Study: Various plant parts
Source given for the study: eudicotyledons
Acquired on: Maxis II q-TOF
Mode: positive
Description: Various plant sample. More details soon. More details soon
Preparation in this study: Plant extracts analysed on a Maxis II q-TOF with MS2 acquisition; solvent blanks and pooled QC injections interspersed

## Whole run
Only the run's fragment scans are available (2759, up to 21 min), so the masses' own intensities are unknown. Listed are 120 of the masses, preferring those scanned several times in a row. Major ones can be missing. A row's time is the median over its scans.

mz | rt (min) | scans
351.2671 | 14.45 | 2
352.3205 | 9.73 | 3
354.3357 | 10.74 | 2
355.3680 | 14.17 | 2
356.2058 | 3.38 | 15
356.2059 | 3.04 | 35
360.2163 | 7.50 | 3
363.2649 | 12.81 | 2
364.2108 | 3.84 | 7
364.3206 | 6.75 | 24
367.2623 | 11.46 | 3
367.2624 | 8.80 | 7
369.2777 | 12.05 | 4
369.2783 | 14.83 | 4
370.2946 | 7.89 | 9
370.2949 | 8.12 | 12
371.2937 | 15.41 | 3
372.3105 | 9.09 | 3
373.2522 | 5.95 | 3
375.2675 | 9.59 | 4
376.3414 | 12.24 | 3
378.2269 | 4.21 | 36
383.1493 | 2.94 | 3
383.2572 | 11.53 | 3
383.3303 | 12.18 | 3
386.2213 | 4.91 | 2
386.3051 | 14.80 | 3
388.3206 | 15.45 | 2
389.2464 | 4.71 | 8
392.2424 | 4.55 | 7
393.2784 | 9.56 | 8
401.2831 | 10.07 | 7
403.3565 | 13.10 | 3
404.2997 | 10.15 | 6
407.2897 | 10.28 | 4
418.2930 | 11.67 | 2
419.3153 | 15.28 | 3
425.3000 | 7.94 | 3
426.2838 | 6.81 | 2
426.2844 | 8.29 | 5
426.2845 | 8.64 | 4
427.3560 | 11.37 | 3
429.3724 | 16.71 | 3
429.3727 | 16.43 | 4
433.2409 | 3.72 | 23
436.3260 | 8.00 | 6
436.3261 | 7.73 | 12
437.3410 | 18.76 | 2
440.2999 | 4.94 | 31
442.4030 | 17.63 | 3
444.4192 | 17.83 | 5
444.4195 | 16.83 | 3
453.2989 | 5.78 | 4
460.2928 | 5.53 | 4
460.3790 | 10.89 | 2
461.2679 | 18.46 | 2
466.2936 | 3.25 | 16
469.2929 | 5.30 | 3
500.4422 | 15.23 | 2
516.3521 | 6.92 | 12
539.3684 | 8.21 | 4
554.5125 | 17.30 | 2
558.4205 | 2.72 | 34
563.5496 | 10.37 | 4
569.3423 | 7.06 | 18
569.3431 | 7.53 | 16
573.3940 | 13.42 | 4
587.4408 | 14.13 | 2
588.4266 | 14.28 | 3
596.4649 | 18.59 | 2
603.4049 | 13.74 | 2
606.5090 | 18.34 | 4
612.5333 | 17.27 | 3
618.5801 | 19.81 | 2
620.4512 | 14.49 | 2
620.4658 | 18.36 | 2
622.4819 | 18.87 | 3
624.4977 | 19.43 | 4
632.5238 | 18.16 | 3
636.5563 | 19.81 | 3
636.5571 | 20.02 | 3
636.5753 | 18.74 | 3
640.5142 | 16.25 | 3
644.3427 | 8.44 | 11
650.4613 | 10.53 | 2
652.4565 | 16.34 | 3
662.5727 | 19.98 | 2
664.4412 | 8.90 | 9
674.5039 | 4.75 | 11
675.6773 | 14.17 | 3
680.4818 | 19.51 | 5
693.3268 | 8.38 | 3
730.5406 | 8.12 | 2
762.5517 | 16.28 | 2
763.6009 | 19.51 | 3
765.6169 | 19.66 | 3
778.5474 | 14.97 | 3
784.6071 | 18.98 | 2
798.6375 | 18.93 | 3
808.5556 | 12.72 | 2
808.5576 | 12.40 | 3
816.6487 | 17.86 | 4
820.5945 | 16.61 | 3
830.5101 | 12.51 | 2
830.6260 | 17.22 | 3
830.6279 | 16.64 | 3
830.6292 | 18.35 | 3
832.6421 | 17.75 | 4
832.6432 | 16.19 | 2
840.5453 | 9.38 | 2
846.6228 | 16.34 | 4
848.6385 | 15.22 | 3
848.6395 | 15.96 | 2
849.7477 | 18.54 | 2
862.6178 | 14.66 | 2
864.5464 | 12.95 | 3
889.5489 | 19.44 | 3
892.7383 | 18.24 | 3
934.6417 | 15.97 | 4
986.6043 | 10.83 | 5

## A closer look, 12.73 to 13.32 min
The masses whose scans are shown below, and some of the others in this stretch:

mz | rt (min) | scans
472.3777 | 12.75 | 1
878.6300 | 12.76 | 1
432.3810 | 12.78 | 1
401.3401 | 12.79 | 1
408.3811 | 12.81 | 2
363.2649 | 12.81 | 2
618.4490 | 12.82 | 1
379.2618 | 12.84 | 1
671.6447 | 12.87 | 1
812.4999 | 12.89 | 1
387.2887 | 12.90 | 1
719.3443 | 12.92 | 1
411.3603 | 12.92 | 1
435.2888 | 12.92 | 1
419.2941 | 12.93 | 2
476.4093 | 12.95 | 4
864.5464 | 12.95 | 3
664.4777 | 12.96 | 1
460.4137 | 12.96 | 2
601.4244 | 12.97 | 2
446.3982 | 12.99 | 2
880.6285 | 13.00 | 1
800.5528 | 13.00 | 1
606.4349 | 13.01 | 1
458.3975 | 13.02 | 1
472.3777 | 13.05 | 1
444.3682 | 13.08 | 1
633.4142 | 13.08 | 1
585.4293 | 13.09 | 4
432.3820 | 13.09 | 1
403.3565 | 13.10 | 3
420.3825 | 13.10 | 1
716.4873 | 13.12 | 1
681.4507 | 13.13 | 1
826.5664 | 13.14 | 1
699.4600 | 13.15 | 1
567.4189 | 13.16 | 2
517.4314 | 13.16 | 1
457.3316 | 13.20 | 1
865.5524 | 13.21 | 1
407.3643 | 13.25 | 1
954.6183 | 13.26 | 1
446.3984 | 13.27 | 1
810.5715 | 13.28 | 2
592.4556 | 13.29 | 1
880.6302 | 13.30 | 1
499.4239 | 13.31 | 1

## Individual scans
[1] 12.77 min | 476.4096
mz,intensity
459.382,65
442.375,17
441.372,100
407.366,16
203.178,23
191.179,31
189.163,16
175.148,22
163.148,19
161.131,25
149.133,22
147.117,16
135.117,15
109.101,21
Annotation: Likely formula C30H50O3 ([M+NH4]+, ion C30H54NO3+).
Peak assignments:
459.382 = C30H51O3+
441.372 = C30H49O2+
191.179 = C14H23+
189.163 = C14H21+
163.148 = C12H19+
109.101 = C8H13+

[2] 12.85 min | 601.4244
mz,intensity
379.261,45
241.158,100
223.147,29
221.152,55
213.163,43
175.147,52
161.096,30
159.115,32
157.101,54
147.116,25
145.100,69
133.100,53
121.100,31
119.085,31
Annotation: The ion is C40H57O4+.
Peak assignments:
379.261 = C26H35O2+
241.158 = C17H21O+
223.147 = C17H19+
221.152 = C14H21O2+
213.163 = C16H21+
161.096 = C11H13O+
159.115 = C12H15+
157.101 = C12H13+
145.100 = C11H13+
119.085 = C9H11+

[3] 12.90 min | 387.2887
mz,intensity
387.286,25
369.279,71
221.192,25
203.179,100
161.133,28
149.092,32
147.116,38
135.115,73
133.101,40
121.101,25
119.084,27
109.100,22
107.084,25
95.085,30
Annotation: The ion is C25H39O3+.
Ranked candidates for C25H38O3 [M+H]+:
Luffariellolide, CC(=CCCC1=CC(=O)OC1O)CCC=C(C)CCC1=C(C)CCCC1(C)C 0.14
something else 0.86
Peak assignments:
387.286 = C25H39O3+ precursor
369.279 = C25H37O2+
203.179 = C15H23+
95.085 = C7H11+

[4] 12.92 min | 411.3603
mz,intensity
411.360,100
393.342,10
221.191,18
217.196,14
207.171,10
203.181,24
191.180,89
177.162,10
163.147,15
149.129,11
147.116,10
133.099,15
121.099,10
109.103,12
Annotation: Tentative composition C29H47O+. Possibly formed in the source.

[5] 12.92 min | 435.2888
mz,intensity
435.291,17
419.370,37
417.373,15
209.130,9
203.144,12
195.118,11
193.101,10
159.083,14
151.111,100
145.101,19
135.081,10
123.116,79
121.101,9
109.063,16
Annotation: Tentative composition C29H39O3+.
Peak assignments:
435.291 = C29H39O3+ precursor
193.101 = C15H13+
151.111 = C10H15O+
145.101 = C11H13+
135.081 = C9H11O+
109.063 = C7H9O+

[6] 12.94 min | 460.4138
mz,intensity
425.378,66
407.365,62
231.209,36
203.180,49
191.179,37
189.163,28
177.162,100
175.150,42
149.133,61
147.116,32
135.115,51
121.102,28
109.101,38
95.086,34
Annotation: Likely formula C30H50O2 ([M+NH4]+, ion C30H54NO2+).
Ranked candidates for C30H50O2 [M+NH4]+:
diepoxysqualene, CC(=CCCC=C(C)CCC=C(C)CCC1OC1(C)C)CCC=C(C)CCC1OC1(C)C 0.10
CC(=CCCC=C(C)CCC1OC1(C)C)CCC=C(C)CCC=C(C)CCC1OC1(C)C 0.04
Lup-20(29)-ene-2alpha,3beta-diol, C=C(C)C1CCC2(C)CCC3(C)C(CCC4C5(C)CC(O)C(O)C(C)(C)C5CCC43C)C12 0.03
something else 0.83
Peak assignments:
425.378 = C30H49O+
407.365 = C30H47+
231.209 = C17H27+
191.179 = C14H23+
189.163 = C14H21+
177.162 = C13H21+
109.101 = C8H13+
95.086 = C7H11+

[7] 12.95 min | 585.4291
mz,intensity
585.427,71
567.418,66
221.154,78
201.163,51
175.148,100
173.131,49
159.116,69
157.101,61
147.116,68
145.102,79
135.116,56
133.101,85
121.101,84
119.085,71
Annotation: C40H56O3, [M+H]+: Antheraxanthin or an isomer (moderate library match). CC(C=CC=C(C)C=CC1=C(C)CC(O)CC1(C)C)=CC=CC=C(C)C=CC=C(C)C=CC12OC1(C)CC(O)CC2(C)C.
Peak assignments:
585.427 = C40H57O3+ precursor
221.154 = C14H21O2+
201.163 = C15H21+
159.116 = C12H15+
157.101 = C12H13+
145.102 = C11H13+
119.085 = C9H11+

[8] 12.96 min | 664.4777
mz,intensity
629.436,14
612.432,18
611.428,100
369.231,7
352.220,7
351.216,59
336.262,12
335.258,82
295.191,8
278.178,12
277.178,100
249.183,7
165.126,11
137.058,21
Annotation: Likely formula C38H62O8 ([M+NH4]+, ion C38H66NO8+).
Peak assignments:
629.436 = C38H61O7+
611.428 = C38H59O6+
351.216 = C20H31O5+
335.258 = C21H35O3+
277.178 = C17H25O3+
249.183 = C16H25O2+
165.126 = C11H17O+

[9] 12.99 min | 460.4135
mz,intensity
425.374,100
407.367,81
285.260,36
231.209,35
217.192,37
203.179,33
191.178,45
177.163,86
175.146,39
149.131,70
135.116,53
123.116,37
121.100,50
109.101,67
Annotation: Likely formula C30H50O2 ([M+NH4]+, ion C30H54NO2+).

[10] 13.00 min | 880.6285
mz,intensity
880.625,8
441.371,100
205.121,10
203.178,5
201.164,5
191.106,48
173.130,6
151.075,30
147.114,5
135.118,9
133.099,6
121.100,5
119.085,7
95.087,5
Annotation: Fragments with one fitting formula: 151.075 C9H11O2+, 119.085 C9H11+.

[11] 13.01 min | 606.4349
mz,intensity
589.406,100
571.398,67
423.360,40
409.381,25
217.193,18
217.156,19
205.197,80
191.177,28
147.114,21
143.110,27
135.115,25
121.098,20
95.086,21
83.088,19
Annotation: Tentative composition C35H60NO7+.

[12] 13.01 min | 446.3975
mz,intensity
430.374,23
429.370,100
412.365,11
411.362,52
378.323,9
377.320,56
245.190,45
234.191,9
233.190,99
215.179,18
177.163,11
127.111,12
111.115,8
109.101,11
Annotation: The ion is C29H52NO2+. Class: Steroids and steroid derivatives.
Peak assignments:
429.370 = C29H49O2+
411.362 = C29H47O+
245.190 = C17H25O+
233.190 = C16H25O+
215.179 = C16H23+
177.163 = C13H21+
127.111 = C8H15O+
109.101 = C8H13+

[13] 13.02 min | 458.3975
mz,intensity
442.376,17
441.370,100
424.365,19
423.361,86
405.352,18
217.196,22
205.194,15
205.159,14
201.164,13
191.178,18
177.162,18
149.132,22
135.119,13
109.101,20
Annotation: Likely formula C30H48O2 ([M+NH4]+, ion C30H52NO2+).
Peak assignments:
441.370 = C30H49O2+
423.361 = C30H47O+
205.194 = C15H25+
205.159 = C14H21O+
201.164 = C15H21+
191.178 = C14H23+
109.101 = C8H13+

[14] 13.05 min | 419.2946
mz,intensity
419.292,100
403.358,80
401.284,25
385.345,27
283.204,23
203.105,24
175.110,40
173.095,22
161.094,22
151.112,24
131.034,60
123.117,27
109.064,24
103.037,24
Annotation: Losses from the precursor: H2O to 401.284. Fragments with one fitting formula: 151.112 C10H15O+.

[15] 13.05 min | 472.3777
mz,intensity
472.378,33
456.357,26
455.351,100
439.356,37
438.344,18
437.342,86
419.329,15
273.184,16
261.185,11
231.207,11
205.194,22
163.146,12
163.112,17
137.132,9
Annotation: The ion is C30H50NO3+.
Peak assignments:
472.378 = C30H50NO3+ precursor
455.351 = C30H47O3+
437.342 = C30H45O2+
419.329 = C30H43O+
273.184 = C18H25O2+
261.185 = C17H25O2+
205.194 = C15H25+
163.112 = C11H15O+
137.132 = C10H17+

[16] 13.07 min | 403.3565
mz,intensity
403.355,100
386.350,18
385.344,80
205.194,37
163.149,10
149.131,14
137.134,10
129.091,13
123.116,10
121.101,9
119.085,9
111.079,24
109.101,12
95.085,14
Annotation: Likely formula C27H46O2 ([M+H]+, ion C27H47O2+).
Peak assignments:
403.355 = C27H47O2+ precursor
385.344 = C27H45O+
205.194 = C15H25+
129.091 = C7H13O2+
119.085 = C9H11+
111.079 = C7H11O+
109.101 = C8H13+
95.085 = C7H11+

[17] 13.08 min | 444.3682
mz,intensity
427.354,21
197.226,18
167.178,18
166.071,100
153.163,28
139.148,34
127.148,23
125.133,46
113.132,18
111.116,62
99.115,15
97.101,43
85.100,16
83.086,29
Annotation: Ion C25H50NO5+; neutral C25H49NO5, RDBE 2; structure open.
Peak assignments:
197.226 = C14H29+
167.178 = C12H23+
166.071 = C5H12NO5+
153.163 = C11H21+
139.148 = C10H19+
127.148 = C9H19+
125.133 = C9H17+
113.132 = C8H17+
111.116 = C8H15+
97.101 = C7H13+
85.100 = C6H13+
83.086 = C6H11+

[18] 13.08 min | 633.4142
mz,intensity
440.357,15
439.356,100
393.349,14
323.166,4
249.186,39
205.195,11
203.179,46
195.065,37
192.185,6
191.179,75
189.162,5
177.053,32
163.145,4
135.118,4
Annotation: Tentatively COc1cc(C=CC(=O)OC2CCC3(C)C(CCC4(C)C3CC=C3C5CC(C)(C)CCC5(C(=O)O)CCC34C)C2(C)C)ccc1O or a related isomer (C40H56O6, [M+H]+). Class: Prenol lipids.
Peak assignments:
439.356 = C30H47O2+
393.349 = C29H45+
205.195 = C15H25+
203.179 = C15H23+
195.065 = C10H11O4+
191.179 = C14H23+
177.053 = C10H9O3+

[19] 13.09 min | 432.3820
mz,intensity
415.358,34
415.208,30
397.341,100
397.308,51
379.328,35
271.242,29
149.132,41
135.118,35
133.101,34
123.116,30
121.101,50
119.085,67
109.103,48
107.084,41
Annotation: The ion is C28H50NO2+.

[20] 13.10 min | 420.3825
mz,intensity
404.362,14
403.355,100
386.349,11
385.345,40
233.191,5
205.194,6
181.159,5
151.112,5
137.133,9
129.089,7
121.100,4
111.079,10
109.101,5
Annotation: Appears at about the same time as scan 16, and together they fit one molecule, C27H46O2, as [M+H]+ there and [M+NH4]+ here. That would make the ion C27H50NO2+.
Peak assignments:
404.362 = C27H48O2+•
403.355 = C27H47O2+
385.345 = C27H45O+
205.194 = C15H25+
181.159 = C12H21O+
151.112 = C10H15O+
111.079 = C7H11O+
109.101 = C8H13+

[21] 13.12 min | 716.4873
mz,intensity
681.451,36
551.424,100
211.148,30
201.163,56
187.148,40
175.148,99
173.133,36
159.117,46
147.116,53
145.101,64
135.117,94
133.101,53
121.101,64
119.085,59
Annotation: Losses from the precursor: H2O + NH3 to 681.451. Fragments with one fitting formula: 159.117 C12H15+, 145.101 C11H13+, 119.085 C9H11+.

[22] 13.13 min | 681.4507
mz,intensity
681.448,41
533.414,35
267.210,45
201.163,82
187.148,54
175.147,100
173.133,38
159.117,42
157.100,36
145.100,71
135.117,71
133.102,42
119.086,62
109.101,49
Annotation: Fragments with one fitting formula: 159.117 C12H15+, 157.100 C12H13+, 145.100 C11H13+, 119.086 C9H11+, 109.101 C8H13+.

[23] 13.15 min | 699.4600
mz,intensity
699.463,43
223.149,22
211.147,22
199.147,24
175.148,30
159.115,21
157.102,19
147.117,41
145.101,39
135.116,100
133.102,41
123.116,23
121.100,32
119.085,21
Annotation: Fragments with one fitting formula: 145.101 C11H13+, 119.085 C9H11+.

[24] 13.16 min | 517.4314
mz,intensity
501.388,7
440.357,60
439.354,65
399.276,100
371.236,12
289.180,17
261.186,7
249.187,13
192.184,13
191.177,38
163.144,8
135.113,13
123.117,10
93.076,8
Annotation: No confident match or formula.

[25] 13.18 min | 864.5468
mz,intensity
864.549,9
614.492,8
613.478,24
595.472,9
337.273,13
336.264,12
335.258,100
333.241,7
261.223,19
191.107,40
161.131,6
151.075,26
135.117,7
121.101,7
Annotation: Fragments with one fitting formula: 151.075 C9H11O2+.

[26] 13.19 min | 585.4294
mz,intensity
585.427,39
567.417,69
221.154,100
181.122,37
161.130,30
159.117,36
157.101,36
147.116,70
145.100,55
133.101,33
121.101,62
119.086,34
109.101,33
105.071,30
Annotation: Likely formula C40H56O3 ([M+H]+, ion C40H57O3+). Class: Prenol lipids.
Ranked candidates for C40H56O3 [M+H]+:
Antheraxanthin, CC(C=CC=C(C)C=CC1=C(C)CC(O)CC1(C)C)=CC=CC=C(C)C=CC=C(C)C=CC12OC1(C)CC(O)CC2(C)C 0.16
capsanthin, CC(C=CC=C(C)C=CC(=O)C1(C)CC(O)CC1(C)C)=CC=CC=C(C)C=CC=C(C)C=CC1=C(C)CC(O)CC1(C)C 0.08
something else 0.76
Peak assignments:
585.427 = C40H57O3+ precursor
567.417 = C40H55O2+
221.154 = C14H21O2+
181.122 = C11H17O2+
157.101 = C12H13+
119.086 = C9H11+
109.101 = C8H13+

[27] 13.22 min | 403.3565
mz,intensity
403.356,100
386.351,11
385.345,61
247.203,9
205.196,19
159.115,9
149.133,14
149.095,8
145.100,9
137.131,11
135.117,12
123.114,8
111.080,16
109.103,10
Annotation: Losses from the precursor: H2O to 385.345. Fragments with one fitting formula: 145.100 C11H13+, 137.131 C10H17+, 111.080 C7H11O+.

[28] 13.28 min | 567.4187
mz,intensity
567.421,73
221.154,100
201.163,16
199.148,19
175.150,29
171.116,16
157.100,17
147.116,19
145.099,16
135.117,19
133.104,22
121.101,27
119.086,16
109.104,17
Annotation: Likely formula C40H54O2 ([M+H]+, ion C40H55O2+). Class: Prenol lipids.
Peak assignments:
567.421 = C40H55O2+ precursor
221.154 = C14H21O2+
201.163 = C15H21+
199.148 = C15H19+
171.116 = C13H15+
157.100 = C12H13+
119.086 = C9H11+

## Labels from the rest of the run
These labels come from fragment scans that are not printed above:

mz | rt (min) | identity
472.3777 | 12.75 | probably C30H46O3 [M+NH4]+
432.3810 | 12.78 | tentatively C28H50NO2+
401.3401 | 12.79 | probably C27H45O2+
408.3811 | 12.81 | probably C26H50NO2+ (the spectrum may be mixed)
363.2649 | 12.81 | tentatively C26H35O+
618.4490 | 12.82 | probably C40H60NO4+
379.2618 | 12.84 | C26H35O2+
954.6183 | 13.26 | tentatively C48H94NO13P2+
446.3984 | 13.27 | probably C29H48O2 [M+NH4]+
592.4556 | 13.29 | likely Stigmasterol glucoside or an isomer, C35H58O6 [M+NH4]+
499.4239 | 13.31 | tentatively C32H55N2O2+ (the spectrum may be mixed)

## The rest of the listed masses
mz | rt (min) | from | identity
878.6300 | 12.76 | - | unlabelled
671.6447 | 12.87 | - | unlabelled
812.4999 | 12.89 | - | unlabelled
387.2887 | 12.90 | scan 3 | C25H39O3+
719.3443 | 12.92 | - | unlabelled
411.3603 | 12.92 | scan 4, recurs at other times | tentatively C29H47O+ (perhaps background, or a peak's tail)
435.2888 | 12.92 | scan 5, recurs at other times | tentatively C29H39O3+ (perhaps background, or a peak's tail)
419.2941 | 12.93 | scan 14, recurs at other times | unlabelled (perhaps background, or a peak's tail)
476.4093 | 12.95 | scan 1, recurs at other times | probably C30H50O3 [M+NH4]+ (perhaps background, or a peak's tail)
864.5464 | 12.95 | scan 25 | unlabelled
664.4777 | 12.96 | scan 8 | probably C38H62O8 [M+NH4]+
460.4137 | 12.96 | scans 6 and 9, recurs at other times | probably C30H50O2 [M+NH4]+ (perhaps background, or a peak's tail)
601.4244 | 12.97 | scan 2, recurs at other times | C40H57O4+ (perhaps background, or a peak's tail)
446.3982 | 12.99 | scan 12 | C29H52NO2+
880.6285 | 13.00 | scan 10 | unlabelled
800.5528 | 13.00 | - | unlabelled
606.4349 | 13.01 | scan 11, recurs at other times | tentatively C35H60NO7+ (perhaps background, or a peak's tail)
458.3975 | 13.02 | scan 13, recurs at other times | probably C30H48O2 [M+NH4]+ (perhaps background, or a peak's tail)
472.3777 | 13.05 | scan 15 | C30H50NO3+
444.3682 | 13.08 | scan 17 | C25H50NO5+
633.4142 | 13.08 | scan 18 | tentatively COc1cc(C=CC(=O)OC2CCC3(C)C(CCC4(C)C3CC=C3C5CC(C)(C)CCC5(C(=O)O)CCC34C)C2(C)C)ccc1O or an isomer, C40H56O6 [M+H]+
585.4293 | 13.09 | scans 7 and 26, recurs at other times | tentatively Antheraxanthin or an isomer, C40H56O3 [M+H]+ (perhaps background, or a peak's tail)
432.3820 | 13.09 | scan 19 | probably C28H50NO2+
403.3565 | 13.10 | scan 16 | probably C27H46O2 [M+H]+
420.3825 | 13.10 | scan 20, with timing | probably [M+NH4]+ of the molecule that gives 403.3565 (C27H46O2)
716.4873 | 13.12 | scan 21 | unlabelled
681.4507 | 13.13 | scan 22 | unlabelled
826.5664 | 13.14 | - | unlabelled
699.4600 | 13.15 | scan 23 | unlabelled
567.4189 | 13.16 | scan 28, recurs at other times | probably C40H54O2 [M+H]+ (perhaps background, or a peak's tail)
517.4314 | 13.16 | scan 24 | unlabelled
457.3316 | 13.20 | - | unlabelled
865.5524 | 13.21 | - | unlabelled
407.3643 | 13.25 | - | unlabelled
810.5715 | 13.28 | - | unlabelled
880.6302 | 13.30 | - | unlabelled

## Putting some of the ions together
- At 13.10 min, 2 masses probably come from one molecule, C27H46O2: 403.3565 [M+H]+ and 420.3825 [M+NH4]+.